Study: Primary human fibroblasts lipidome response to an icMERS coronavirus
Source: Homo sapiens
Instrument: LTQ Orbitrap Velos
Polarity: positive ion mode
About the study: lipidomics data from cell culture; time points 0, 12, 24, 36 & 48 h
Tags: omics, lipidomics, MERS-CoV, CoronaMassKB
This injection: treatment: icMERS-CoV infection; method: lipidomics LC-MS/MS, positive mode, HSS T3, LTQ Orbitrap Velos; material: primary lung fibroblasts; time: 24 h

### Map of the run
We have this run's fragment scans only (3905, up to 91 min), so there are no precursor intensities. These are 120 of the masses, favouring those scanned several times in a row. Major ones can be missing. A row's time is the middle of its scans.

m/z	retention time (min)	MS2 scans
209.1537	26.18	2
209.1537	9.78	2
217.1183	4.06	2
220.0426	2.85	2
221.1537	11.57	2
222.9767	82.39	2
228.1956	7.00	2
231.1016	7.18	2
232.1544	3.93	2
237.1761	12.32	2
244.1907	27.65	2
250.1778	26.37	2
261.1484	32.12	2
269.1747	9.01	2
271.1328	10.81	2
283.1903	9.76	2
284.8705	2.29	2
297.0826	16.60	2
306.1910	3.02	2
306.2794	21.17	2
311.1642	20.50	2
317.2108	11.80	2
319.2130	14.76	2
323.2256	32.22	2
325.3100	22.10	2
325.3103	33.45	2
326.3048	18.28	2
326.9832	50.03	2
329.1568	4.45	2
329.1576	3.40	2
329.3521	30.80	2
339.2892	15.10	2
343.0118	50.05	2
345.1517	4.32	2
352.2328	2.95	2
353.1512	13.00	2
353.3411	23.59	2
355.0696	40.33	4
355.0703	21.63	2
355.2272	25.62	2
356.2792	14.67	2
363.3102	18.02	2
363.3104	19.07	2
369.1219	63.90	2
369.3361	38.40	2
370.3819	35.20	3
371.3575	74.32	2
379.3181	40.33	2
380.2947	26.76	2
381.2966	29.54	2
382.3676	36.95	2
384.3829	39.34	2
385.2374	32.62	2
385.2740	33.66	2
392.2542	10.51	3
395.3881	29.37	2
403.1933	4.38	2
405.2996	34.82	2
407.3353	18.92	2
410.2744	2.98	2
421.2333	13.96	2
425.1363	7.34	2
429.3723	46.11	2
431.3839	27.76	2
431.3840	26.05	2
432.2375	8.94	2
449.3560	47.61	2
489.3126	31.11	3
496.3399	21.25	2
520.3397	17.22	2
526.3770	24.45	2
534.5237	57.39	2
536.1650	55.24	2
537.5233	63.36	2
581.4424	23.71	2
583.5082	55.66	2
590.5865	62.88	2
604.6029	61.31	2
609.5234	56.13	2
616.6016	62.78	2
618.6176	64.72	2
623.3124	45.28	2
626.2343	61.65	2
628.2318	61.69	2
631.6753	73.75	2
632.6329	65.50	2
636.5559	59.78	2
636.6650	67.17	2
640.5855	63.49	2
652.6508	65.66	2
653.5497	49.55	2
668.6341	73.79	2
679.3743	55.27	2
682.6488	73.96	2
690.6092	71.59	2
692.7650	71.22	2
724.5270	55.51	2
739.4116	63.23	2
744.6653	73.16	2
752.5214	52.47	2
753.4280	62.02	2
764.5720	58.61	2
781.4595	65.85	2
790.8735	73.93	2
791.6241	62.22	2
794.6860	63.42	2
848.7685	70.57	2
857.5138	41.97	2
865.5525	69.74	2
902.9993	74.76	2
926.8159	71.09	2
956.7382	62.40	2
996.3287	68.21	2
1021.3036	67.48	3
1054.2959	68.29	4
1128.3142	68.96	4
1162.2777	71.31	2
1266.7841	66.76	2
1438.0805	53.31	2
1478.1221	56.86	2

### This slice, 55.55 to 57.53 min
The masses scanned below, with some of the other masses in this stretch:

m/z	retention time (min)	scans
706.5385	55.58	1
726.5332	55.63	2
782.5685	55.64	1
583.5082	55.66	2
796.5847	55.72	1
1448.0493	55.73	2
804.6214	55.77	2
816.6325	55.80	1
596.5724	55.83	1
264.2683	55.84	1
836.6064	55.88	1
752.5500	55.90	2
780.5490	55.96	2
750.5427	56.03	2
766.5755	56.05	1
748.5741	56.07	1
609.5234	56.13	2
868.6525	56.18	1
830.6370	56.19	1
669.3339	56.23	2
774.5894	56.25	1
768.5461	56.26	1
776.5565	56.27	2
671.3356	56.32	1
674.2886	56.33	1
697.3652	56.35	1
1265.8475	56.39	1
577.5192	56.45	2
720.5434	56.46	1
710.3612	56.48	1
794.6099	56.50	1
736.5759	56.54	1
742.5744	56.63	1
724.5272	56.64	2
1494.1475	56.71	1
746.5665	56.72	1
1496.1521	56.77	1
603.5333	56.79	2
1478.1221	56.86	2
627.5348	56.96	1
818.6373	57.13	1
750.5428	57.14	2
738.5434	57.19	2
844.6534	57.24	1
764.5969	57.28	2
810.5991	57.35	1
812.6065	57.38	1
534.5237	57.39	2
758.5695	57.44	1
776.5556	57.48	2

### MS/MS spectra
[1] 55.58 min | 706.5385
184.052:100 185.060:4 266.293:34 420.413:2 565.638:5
Probably PC 30:0, C38H76NO8P, as [M+H]+.

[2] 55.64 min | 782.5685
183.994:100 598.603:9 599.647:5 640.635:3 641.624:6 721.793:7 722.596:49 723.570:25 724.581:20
Probably PC 36:4, C44H80NO8P, as [M+H]+. This scan alone may not settle the call.
Peak formulas, by exact mass:
723.570 C43H80O6P+ (CHNO2 lost)

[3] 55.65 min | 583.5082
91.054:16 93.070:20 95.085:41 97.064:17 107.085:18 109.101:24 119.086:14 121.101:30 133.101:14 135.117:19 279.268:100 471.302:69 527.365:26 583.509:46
By mass alone: 135.117 C10H15+, 133.101 C10H13+, 121.101 C9H13+, 119.086 C9H11+, 109.101 C8H13+, 107.085 C8H11+, 97.064 C6H9O+, 95.085 C7H11+, 93.070 C7H9+, 91.054 C7H7+. Possible markers: 91.054 (benzyl or tropylium).

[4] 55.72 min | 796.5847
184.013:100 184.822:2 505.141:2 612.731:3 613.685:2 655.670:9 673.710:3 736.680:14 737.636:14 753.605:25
Tentative composition C45H83NO8P+.

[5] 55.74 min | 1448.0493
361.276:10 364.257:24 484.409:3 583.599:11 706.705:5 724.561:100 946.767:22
The ion is C82H149N2O14P2+. Another ion of the same compound would help confirm this. Much of the strong signal is not assigned to this ion.

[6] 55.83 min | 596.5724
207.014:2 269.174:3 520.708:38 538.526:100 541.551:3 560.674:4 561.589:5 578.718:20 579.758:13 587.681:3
Reads as inorganic or metal-containing ion.

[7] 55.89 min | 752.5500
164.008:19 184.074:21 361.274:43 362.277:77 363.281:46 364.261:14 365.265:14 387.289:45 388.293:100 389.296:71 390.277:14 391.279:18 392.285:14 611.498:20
Tentative composition C43H77NO7P+. The selected precursor is its M+2 isotope peak.

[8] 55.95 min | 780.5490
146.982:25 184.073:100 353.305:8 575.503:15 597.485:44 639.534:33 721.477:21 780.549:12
Tentative composition C42H80NNaO8P+. Likely class: Glycerophospholipids.
Peak formulas, by exact mass:
780.549 precursor
721.477 C39H71NaO8P+ (C3H9N lost)
575.503 C37H67O4+
353.305 C22H41O3+
146.982 C2H5NaO4P+

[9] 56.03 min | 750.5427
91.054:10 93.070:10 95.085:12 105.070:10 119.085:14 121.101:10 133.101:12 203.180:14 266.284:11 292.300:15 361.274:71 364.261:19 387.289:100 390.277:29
The ion is C43H77NO7P+.
Peak formulas, by exact mass:
390.277 C20H41NO4P+
387.289 C25H39O3+
364.261 C18H39NO4P+
361.274 C23H37O3+
292.300 C20H38N+
266.284 C18H36N+
203.180 C15H23+
133.101 C10H13+
121.101 C9H13+
119.085 C9H11+
105.070 C8H9+
95.085 C7H11+
93.070 C7H9+
91.054 C7H7+

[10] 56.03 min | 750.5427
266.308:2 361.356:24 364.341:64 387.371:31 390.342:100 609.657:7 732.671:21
The ion is C43H77NO7P+. Likely class: Glycerophospholipids. This scan alone may not settle the call.

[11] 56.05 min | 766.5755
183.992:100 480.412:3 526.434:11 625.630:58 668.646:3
Tentative composition C44H81NO7P+. This scan alone may not settle the call.
Peak formulas, by exact mass:
183.992 C7H5O4P+•

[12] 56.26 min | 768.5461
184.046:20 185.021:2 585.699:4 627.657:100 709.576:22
Tentative composition C43H77NO8P+. The selected precursor is its M+2 isotope peak.

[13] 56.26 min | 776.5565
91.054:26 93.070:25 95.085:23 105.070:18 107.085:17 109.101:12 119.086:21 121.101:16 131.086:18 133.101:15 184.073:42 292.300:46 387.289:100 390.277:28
The ion is C45H79NO7P+. Likely class: Glycerophospholipids.
Peak formulas, by exact mass:
390.277 C20H41NO4P+
387.289 C25H39O3+
292.300 C20H38N+
184.073 C5H15NO4P+
133.101 C10H13+
131.086 C10H11+
121.101 C9H13+
119.086 C9H11+
109.101 C8H13+
107.085 C8H11+
105.070 C8H9+
95.085 C7H11+
93.070 C7H9+
91.054 C7H7+

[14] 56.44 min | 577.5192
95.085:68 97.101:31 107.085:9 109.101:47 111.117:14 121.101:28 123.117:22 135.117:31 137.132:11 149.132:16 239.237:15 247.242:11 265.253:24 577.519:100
The ion is C37H69O4+.
Peak formulas, by exact mass:
577.519 precursor
265.253 C18H33O+
247.242 C18H31+
239.237 C16H31O+
149.132 C11H17+
137.132 C10H17+
135.117 C10H15+
123.117 C9H15+
121.101 C9H13+
111.117 C8H15+
109.101 C8H13+
107.085 C8H11+
97.101 C7H13+
95.085 C7H11+

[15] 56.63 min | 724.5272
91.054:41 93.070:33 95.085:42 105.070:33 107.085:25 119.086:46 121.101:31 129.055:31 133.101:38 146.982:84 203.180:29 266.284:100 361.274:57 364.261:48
The ion is C41H75NO7P+. Likely class: Glycerophospholipids.
Peak formulas, by exact mass:
364.261 C18H39NO4P+
361.274 C23H37O3+
266.284 C18H36N+
203.180 C15H23+
133.101 C10H13+
129.055 C6H9O3+
121.101 C9H13+
119.086 C9H11+
107.085 C8H11+
105.070 C8H9+
95.085 C7H11+
93.070 C7H9+
91.054 C7H7+

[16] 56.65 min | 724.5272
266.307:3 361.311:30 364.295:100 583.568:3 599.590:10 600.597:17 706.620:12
Tentative composition C41H75NO7P+. This scan alone may not settle the call.

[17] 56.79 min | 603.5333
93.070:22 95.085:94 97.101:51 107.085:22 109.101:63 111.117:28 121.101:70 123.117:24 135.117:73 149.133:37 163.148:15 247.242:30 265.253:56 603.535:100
C39H71O4+; most likely C39H72O5 as [M+H-H2O]+. No structure assigned.
Peak formulas, by exact mass:
603.535 precursor
265.253 C18H33O+
247.242 C18H31+
163.148 C12H19+
149.133 C11H17+
135.117 C10H15+
123.117 C9H15+
121.101 C9H13+
111.117 C8H15+
109.101 C8H13+
107.085 C8H11+
97.101 C7H13+
95.085 C7H11+
93.070 C7H9+

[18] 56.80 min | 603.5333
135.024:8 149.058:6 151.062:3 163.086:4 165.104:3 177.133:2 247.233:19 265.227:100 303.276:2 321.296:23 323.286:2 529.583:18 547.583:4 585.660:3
The ion is C39H71O4+. This scan alone may not settle the call. Much of the strong signal is not assigned to this ion.

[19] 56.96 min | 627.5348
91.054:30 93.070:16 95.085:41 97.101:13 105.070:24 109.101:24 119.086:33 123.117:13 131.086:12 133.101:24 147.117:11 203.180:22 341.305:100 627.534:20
C41H71O4+; most likely C41H72O5 as [M+H-H2O]+. No structure assigned.
Peak formulas, by exact mass:
627.534 precursor
341.305 C21H41O3+
203.180 C15H23+
147.117 C11H15+
133.101 C10H13+
131.086 C10H11+
123.117 C9H15+
119.086 C9H11+
109.101 C8H13+
105.070 C8H9+
97.101 C7H13+
95.085 C7H11+
93.070 C7H9+
91.054 C7H7+

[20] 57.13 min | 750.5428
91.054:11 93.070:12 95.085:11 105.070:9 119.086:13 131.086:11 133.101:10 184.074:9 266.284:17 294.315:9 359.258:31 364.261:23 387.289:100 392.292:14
The ion is C43H77NO7P+.
Peak formulas, by exact mass:
392.292 C20H43NO4P+
387.289 C25H39O3+
364.261 C18H39NO4P+
359.258 C23H35O3+
294.315 C20H40N+
266.284 C18H36N+
184.074 C5H15NO4P+
133.101 C10H13+
131.086 C10H11+
119.086 C9H11+
105.070 C8H9+
95.085 C7H11+
93.070 C7H9+
91.054 C7H7+

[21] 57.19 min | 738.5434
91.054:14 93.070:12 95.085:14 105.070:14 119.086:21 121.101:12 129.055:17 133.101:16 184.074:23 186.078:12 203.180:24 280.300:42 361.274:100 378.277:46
The ion is C42H77NO7P+.
Peak formulas, by exact mass:
378.277 C19H41NO4P+
361.274 C23H37O3+
280.300 C19H38N+
203.180 C15H23+
184.074 C5H15NO4P+
133.101 C10H13+
129.055 C6H9O3+
121.101 C9H13+
119.086 C9H11+
105.070 C8H9+
95.085 C7H11+
93.070 C7H9+
91.054 C7H7+

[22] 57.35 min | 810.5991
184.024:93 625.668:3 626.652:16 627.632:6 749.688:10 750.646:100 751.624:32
Tentative composition C46H85NO8P+. Much of the strong signal is not assigned to this ion.

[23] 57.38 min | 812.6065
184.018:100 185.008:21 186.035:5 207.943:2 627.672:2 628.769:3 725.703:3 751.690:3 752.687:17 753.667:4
Tentative composition C46H85NO8P+. The selected precursor is its M+2 isotope peak.

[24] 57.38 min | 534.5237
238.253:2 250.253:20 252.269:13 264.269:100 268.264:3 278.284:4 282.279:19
Cer 18:1;O2/17:0, C35H69NO3, [M+H-H2O]+; ceramide by its class-specific fragments.
Peak formulas, by exact mass:
282.279 C18H36NO+
264.269 C18H34N+
252.269 C17H34N+
250.253 C17H32N+

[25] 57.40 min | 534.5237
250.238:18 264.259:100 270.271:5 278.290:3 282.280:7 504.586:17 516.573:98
The ion is C35H68NO2+. This scan alone may not settle the call. Much of the strong signal is not assigned to this ion.

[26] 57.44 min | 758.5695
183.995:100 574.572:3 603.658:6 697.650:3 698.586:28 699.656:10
[M+H]+ of PC 34:2, C42H80NO8P. This scan alone may not settle the call.

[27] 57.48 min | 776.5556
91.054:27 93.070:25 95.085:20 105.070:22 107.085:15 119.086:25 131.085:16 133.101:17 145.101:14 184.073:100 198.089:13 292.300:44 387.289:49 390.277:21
The ion is C45H79NO7P+.
Peak formulas, by exact mass:
390.277 C20H41NO4P+
387.289 C25H39O3+
292.300 C20H38N+
198.089 C6H17NO4P+
184.073 C5H15NO4P+
145.101 C11H13+
133.101 C10H13+
131.085 C10H11+
119.086 C9H11+
107.085 C8H11+
105.070 C8H9+
95.085 C7H11+
93.070 C7H9+
91.054 C7H7+

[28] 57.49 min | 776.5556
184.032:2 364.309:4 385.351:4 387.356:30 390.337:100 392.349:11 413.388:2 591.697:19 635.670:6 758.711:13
The ion is C45H79NO7P+. Likely class: Glycerophospholipids. This scan alone may not settle the call.
Peak formulas, by exact mass:
390.337 C25H44NO2+

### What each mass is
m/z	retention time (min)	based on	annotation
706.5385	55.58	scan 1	likely PC 30:0, C38H76NO8P [M+H]+
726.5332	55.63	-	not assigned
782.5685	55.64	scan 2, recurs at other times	likely PC 36:4, C44H80NO8P [M+H]+ (perhaps background, or a peak's tail)
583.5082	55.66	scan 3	not assigned
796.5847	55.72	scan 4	tentatively C45H83NO8P+
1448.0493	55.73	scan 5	probably C82H149N2O14P2+ (the spectrum may be mixed)
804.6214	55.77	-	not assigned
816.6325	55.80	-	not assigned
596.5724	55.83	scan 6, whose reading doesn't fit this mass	not assigned
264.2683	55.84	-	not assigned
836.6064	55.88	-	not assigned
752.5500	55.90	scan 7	perhaps an isotope peak of C43H77NO7P+
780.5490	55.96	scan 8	tentatively C42H80NNaO8P+
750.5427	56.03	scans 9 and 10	C43H77NO7P+
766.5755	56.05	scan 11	tentatively C44H81NO7P+
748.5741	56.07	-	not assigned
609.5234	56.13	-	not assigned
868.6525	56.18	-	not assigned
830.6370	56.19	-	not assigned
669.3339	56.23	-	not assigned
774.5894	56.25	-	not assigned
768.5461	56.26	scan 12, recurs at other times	perhaps an isotope peak of C43H77NO8P+ (perhaps background, or a peak's tail)
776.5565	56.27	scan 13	C45H79NO7P+
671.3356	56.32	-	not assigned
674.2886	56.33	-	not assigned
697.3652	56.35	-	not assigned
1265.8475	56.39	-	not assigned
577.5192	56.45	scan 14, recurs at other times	C37H69O4+ (perhaps background, or a peak's tail)
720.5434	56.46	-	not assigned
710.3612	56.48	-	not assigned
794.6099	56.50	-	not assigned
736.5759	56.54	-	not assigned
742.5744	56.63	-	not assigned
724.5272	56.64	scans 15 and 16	C41H75NO7P+
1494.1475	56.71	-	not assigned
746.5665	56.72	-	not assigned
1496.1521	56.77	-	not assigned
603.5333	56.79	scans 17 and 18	probably C39H72O5 [M+H-H2O]+
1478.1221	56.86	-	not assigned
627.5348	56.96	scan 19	probably C41H72O5 [M+H-H2O]+
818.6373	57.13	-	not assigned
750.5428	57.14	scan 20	C43H77NO7P+
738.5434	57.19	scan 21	C42H77NO7P+
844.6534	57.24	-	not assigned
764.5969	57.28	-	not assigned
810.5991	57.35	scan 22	tentatively C46H85NO8P+ (the spectrum may be mixed)
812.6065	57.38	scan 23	perhaps an isotope peak of C46H85NO8P+
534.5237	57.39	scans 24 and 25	Cer 18:1;O2/17:0, C35H69NO3 [M+H-H2O]+
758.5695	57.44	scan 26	likely PC 34:2, C42H80NO8P [M+H]+
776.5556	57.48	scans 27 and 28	C45H79NO7P+